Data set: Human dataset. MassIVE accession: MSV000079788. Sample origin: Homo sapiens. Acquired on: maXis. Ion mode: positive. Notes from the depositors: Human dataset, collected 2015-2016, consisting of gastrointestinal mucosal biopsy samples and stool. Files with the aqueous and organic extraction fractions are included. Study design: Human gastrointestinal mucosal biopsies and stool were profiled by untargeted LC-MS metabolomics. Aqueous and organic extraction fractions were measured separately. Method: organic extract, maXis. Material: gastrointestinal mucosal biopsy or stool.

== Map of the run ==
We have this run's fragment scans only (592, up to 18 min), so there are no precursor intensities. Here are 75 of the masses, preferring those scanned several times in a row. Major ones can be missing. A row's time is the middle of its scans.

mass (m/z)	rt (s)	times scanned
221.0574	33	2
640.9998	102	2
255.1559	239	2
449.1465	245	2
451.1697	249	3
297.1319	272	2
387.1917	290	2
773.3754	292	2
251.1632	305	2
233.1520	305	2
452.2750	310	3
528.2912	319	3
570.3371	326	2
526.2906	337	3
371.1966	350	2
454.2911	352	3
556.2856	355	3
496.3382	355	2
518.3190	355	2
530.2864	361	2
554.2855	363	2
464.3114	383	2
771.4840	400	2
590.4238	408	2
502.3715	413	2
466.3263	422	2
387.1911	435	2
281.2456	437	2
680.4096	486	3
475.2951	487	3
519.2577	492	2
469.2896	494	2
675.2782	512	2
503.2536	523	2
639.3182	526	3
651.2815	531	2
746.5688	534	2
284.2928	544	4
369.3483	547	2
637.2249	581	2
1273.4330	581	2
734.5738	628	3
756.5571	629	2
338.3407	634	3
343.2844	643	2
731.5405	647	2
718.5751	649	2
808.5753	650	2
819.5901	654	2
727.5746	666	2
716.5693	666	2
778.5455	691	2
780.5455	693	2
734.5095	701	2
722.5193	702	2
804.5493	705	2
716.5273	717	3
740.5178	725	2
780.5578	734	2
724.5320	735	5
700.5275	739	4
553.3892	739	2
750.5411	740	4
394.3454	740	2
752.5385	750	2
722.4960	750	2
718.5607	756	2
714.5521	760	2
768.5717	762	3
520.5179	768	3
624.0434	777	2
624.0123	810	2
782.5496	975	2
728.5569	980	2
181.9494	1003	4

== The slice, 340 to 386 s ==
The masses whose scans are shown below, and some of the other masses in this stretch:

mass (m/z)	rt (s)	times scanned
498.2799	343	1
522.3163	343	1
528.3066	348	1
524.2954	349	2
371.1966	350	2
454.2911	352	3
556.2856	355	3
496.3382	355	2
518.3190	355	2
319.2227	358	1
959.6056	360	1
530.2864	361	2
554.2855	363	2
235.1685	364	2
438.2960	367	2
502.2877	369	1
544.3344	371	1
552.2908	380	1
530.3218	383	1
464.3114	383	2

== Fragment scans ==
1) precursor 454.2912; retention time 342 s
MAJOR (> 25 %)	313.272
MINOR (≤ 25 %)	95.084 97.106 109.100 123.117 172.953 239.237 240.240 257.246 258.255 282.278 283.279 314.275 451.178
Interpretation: Composition C21H45NO7P+; not identified further. (p = 1.00). Class: Glycerophospholipids.
Annotated peaks: 313.272: C19H37O3+ (loss of C2H8NO4P); 282.278: C18H36NO+ (loss of C3H9O6P); 257.246: C16H33O2+ (loss of C5H12NO5P); 239.237: C16H31O+; 109.100: C8H13+; 95.084: C7H11+

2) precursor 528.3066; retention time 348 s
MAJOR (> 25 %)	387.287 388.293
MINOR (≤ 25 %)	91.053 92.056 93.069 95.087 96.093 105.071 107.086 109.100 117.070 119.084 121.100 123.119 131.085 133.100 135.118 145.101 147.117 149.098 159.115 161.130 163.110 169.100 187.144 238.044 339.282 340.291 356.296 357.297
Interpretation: Ion formula probably C27H47NO7P+. (p = 0.59).
Annotated peaks: 387.287: C25H39O3+ (loss of C2H8NO4P); 161.130: C12H17+; 159.115: C12H15+; 147.117: C11H15+; 145.101: C11H13+; 133.100: C10H13+; 121.100: C9H13+; 119.084: C9H11+; 117.070: C9H9+; 109.100: C8H13+; 107.086: C8H11+; 105.071: C8H9+; 95.087: C7H11+; 93.069: C7H9+

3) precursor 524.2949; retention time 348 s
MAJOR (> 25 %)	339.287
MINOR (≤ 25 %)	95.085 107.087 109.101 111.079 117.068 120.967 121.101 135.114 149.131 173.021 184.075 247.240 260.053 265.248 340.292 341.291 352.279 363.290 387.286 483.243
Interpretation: Tentatively the lipid LPS 18:1 (C24H46NO9P, [M+H]+). A better scan would help confirm this. (p = 0.63).
Annotated peaks: 363.290: C23H39O3+; 339.287: C21H39O3+ (loss of C3H8NO6P); 247.240: C18H31+; 149.131: C11H17+; 121.101: C9H13+; 109.101: C8H13+; 95.085: C7H11+

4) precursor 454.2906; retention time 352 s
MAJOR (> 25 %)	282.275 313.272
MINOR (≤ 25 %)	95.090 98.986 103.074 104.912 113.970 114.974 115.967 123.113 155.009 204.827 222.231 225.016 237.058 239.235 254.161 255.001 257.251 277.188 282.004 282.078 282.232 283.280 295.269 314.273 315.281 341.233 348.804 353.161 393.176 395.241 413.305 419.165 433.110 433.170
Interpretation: Composition C21H45NO7P+; not identified further. (p = 1.00). Class: Glycerophospholipids.
Annotated peaks: 313.272: C19H37O3+ (loss of C2H8NO4P); 239.235: C16H31O+; 155.009: C3H8O5P+; 103.074: C5H11O2+

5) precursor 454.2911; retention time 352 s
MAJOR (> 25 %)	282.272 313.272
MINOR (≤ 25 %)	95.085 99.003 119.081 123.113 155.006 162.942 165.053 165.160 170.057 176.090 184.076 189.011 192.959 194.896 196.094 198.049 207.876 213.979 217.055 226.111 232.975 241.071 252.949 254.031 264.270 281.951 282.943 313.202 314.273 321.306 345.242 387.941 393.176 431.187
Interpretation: Composition C21H45NO7P+; not identified further. (p = 0.94).
Annotated peaks: 313.272: C19H37O3+ (loss of C2H8NO4P); 264.270: C18H34N+; 196.094: C10H14NO3+; 176.090: C7H14NO4+; 170.057: C4H13NO4P+; 165.053: C9H9O3+; 95.085: C7H11+

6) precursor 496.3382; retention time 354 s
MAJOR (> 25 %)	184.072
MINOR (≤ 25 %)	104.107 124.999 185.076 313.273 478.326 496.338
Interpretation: Composition C24H51NO7P+; not identified further. (p = 0.99).
Annotated peaks: 496.338: C24H51NO7P+ (precursor); 478.326: C24H49NO6P+ (loss of H2O); 313.273: C19H37O3+ (loss of C5H14NO4P); 124.999: C2H6O4P+; 104.107: C5H14NO+

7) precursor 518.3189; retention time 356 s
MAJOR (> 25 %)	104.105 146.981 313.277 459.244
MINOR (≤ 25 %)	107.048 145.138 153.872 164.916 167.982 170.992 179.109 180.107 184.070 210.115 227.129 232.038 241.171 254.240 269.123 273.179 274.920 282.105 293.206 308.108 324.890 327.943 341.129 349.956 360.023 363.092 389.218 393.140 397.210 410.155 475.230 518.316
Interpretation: Composition C24H50NNaO7P+; not identified further. A better scan would help confirm this.

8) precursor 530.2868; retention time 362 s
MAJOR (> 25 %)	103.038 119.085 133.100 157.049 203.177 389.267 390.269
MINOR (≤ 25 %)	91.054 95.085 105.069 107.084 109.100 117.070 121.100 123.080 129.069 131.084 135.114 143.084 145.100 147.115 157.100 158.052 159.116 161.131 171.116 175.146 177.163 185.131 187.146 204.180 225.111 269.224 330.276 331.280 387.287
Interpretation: Ion C26H45NO8P+, likely [M+H]+ of C26H44NO8P; structure open. (p = 0.96). Class: Glycerophospholipids.
Candidates for C26H44NO8P [M+H]+, with the chance of each: CCCCCC=CCC=CCC=CCC=CCCCC(=O)OCC(COP(=O)(O)OCCN)OC=O (in silico) 7%; CCCCCC=CCC=CCC=CCC=CCCCC(=O)OC(COC=O)COP(=O)(O)OCCN (in silico) 6%; none of these 87%
Annotated peaks: 389.267: C24H37O4+ (loss of C2H8NO4P); 387.287: C25H39O3+ (loss of CH6NO5P); 330.276: C22H36NO+; 269.224: C20H29+; 225.111: C12H17O4+; 203.177: C15H23+; 187.146: C14H19+; 185.131: C14H17+; 177.163: C13H21+; 175.146: C13H19+; 171.116: C13H15+; 161.131: C12H17+; 159.116: C12H15+; 157.100: C12H13+; 157.049: C7H9O4+; 147.115: C11H15+; 145.100: C11H13+; 143.084: C11H11+; 133.100: C10H13+; 131.084: C10H11+; 129.069: C10H9+; 123.080: C8H11O+; 121.100: C9H13+; 119.085: C9H11+; 117.070: C9H9+; 109.100: C8H13+; 107.084: C8H11+; 105.069: C8H9+; 103.038: C4H7O3+; 95.085: C7H11+; 91.054: C7H7+

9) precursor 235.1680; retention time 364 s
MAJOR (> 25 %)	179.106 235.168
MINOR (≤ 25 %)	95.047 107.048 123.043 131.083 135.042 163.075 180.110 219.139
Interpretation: [M+H]+ of C15H22O2, probably 3,5-Ditert-butyl-4-hydroxybenzaldehyde, CC(C)(C)c1cc(C=O)cc(C(C)(C)C)c1O. (p = 0.86).
Candidates for C15H22O2 [M+H]+, with the chance of each: 3,5-Ditert-butyl-4-hydroxybenzaldehyde, CC(C)(C)c1cc(C=O)cc(C(C)(C)C)c1O 86%; 3,5-Di-tert-butylsalicylaldehyde, CC(C)(C)c1cc(C=O)c(O)c(C(C)(C)C)c1 5%; none of these 9%
Annotated peaks: 235.168: C15H23O2+ (precursor); 219.139: C14H19O2+ (loss of CH4); 179.106: C11H15O2+ (piece *c1cc(C=O)cc(C(C)(C)C)c1O); 163.075: C10H11O2+ (loss of C5H12); 135.042: C8H7O2+ (loss of C7H16); 123.043: C7H7O2+ (loss of C8H16)

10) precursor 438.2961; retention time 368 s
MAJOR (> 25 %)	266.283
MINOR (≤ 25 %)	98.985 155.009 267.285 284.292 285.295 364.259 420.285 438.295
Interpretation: Ion C21H45NO6P+, likely [M+H]+ of C21H44NO6P; structure open. (p = 0.97).
Annotated peaks: 438.295: C21H45NO6P+ (precursor); 364.259: C18H39NO4P+ (loss of C3H6O2); 284.292: C18H38NO+ (loss of C3H7O5P); 266.283: C18H36N+ (loss of C3H9O6P); 155.009: C3H8O5P+; 98.985: H4O4P+

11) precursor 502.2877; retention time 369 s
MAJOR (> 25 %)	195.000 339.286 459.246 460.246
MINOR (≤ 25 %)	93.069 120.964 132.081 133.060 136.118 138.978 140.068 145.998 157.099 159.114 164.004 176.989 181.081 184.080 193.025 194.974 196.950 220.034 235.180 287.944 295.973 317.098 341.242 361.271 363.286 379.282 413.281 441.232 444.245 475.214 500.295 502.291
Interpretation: Likely the lipid LPE 18:1 (C23H46NO7P, [M+Na]+). (p = 0.76).
Annotated peaks: 502.291: C23H46NNaO7P+ (precursor); 460.246: C20H40NNaO7P+ (loss of C3H6); 459.246: C21H41NaO7P+ (loss of C2H5N); 441.232: C21H39NaO6P+ (loss of C2H7NO); 379.282: C21H40NaO4+ (loss of C2H6NO3P); 363.286: C21H40NaO3+ (loss of C2H6NO4P); 361.271: C21H38NaO3+ (loss of C2H8NO4P); 181.081: C8H14NaO3+; 145.998: C2H6NNaO3P+; 140.068: C5H11NNaO2+; 138.978: C2H4O5P+; 133.060: C7H10NaO+; 132.081: C9H10N+

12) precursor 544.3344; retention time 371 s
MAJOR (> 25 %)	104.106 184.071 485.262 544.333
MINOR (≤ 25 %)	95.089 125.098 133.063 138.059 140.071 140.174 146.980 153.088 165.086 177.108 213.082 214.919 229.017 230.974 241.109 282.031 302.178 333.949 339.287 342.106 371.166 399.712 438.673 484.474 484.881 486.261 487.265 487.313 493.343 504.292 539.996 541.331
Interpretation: Tentatively the lipid LPC 18:1 (C26H52NO7P, [M+Na]+). (p = 0.59).
Annotated peaks: 544.333: C26H52NNaO7P+ (precursor); 486.261: C22H42NNaO7P+ (loss of C4H10); 485.262: C23H43NaO7P+ (loss of C3H9N); 153.088: C7H14NaO2+; 140.071: C7H10NO2+; 104.106: C5H14NO+

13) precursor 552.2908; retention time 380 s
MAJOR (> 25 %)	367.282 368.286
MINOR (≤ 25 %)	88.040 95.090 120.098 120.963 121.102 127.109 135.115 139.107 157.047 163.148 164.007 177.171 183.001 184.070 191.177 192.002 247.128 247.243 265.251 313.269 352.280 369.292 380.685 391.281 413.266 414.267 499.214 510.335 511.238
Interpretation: Composition C25H47NO10P+; not identified further. (p = 0.98).
Annotated peaks: 413.266: C19H42O7P+ (loss of C6H5NO3); 391.281: C24H39O4+; 367.282: C22H39O4+ (loss of C3H8NO6P); 265.251: C18H33O+; 121.102: C9H13+

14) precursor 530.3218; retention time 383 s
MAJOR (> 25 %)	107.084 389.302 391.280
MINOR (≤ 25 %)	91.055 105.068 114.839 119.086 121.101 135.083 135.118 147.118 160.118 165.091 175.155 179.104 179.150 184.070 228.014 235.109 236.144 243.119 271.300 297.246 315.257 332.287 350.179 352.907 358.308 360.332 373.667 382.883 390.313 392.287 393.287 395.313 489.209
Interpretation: Ion formula probably C27H49NO7P+. A better scan would help confirm this. (p = 0.72).
Annotated peaks: 395.313: C24H43O4+ (loss of C3H6NO3P); 392.287: C20H43NO4P+ (loss of C7H6O3); 391.280: C24H39O4+ (loss of C3H10NO3P); 390.313: C21H45NO3P+ (loss of C6H4O4); 389.302: C25H41O3+ (loss of C2H8NO4P); 358.308: C24H40NO+ (loss of C3H9O6P); 271.300: C18H39O+; 236.144: C17H18N+; 179.104: C11H15O2+; 165.091: C10H13O2+; 147.118: C11H15+; 135.118: C10H15+; 121.101: C9H13+; 119.086: C9H11+; 107.084: C8H11+; 105.068: C8H9+; 91.055: C7H7+

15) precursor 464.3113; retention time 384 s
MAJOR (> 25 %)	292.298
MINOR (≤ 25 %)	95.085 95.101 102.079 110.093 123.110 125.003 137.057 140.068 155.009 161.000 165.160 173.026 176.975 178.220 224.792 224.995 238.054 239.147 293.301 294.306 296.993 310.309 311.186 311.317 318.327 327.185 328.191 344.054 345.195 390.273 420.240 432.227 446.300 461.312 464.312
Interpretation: Ion C23H47NO6P+, likely [M+H]+ of C23H46NO6P; structure open. (p = 0.92). Class: Glycerophospholipids.
Candidates for C23H46NO6P [M+H]+, with the chance of each: CCCCCC=CCC=CCCCCCCCCNCCOP(=O)(O)OCC(O)CO (in silico) 14%; none of these 86%
Annotated peaks: 464.312: C23H47NO6P+ (precursor); 446.300: C23H45NO5P+ (loss of H2O); 390.273: C20H41NO4P+ (loss of C3H6O2); 310.309: C20H40NO+ (loss of C3H7O5P); 292.298: C20H38N+ (loss of C3H9O6P); 155.009: C3H8O5P+

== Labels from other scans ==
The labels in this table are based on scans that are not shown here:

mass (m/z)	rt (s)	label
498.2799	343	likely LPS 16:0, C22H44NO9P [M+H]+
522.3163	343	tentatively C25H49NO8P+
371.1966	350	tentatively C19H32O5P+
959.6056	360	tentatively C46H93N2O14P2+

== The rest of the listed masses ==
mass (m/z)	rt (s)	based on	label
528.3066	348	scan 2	tentatively C27H47NO7P+
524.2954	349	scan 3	tentatively LPS 18:1, C24H46NO9P [M+H]+
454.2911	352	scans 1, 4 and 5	C21H45NO7P+
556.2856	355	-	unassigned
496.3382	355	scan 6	C24H51NO7P+
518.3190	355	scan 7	probably C24H50NNaO7P+
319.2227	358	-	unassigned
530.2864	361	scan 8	probably C26H44NO8P [M+H]+
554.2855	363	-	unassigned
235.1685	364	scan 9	likely 3,5-Ditert-butyl-4-hydroxybenzaldehyde, C15H22O2 [M+H]+, usually a lab contaminant
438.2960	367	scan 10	probably C21H44NO6P [M+H]+
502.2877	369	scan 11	likely LPE 18:1, C23H46NO7P [M+Na]+
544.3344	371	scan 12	tentatively LPC 18:1, C26H52NO7P [M+Na]+
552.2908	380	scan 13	C25H47NO10P+
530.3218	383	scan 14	tentatively C27H49NO7P+
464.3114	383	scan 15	probably C23H46NO6P [M+H]+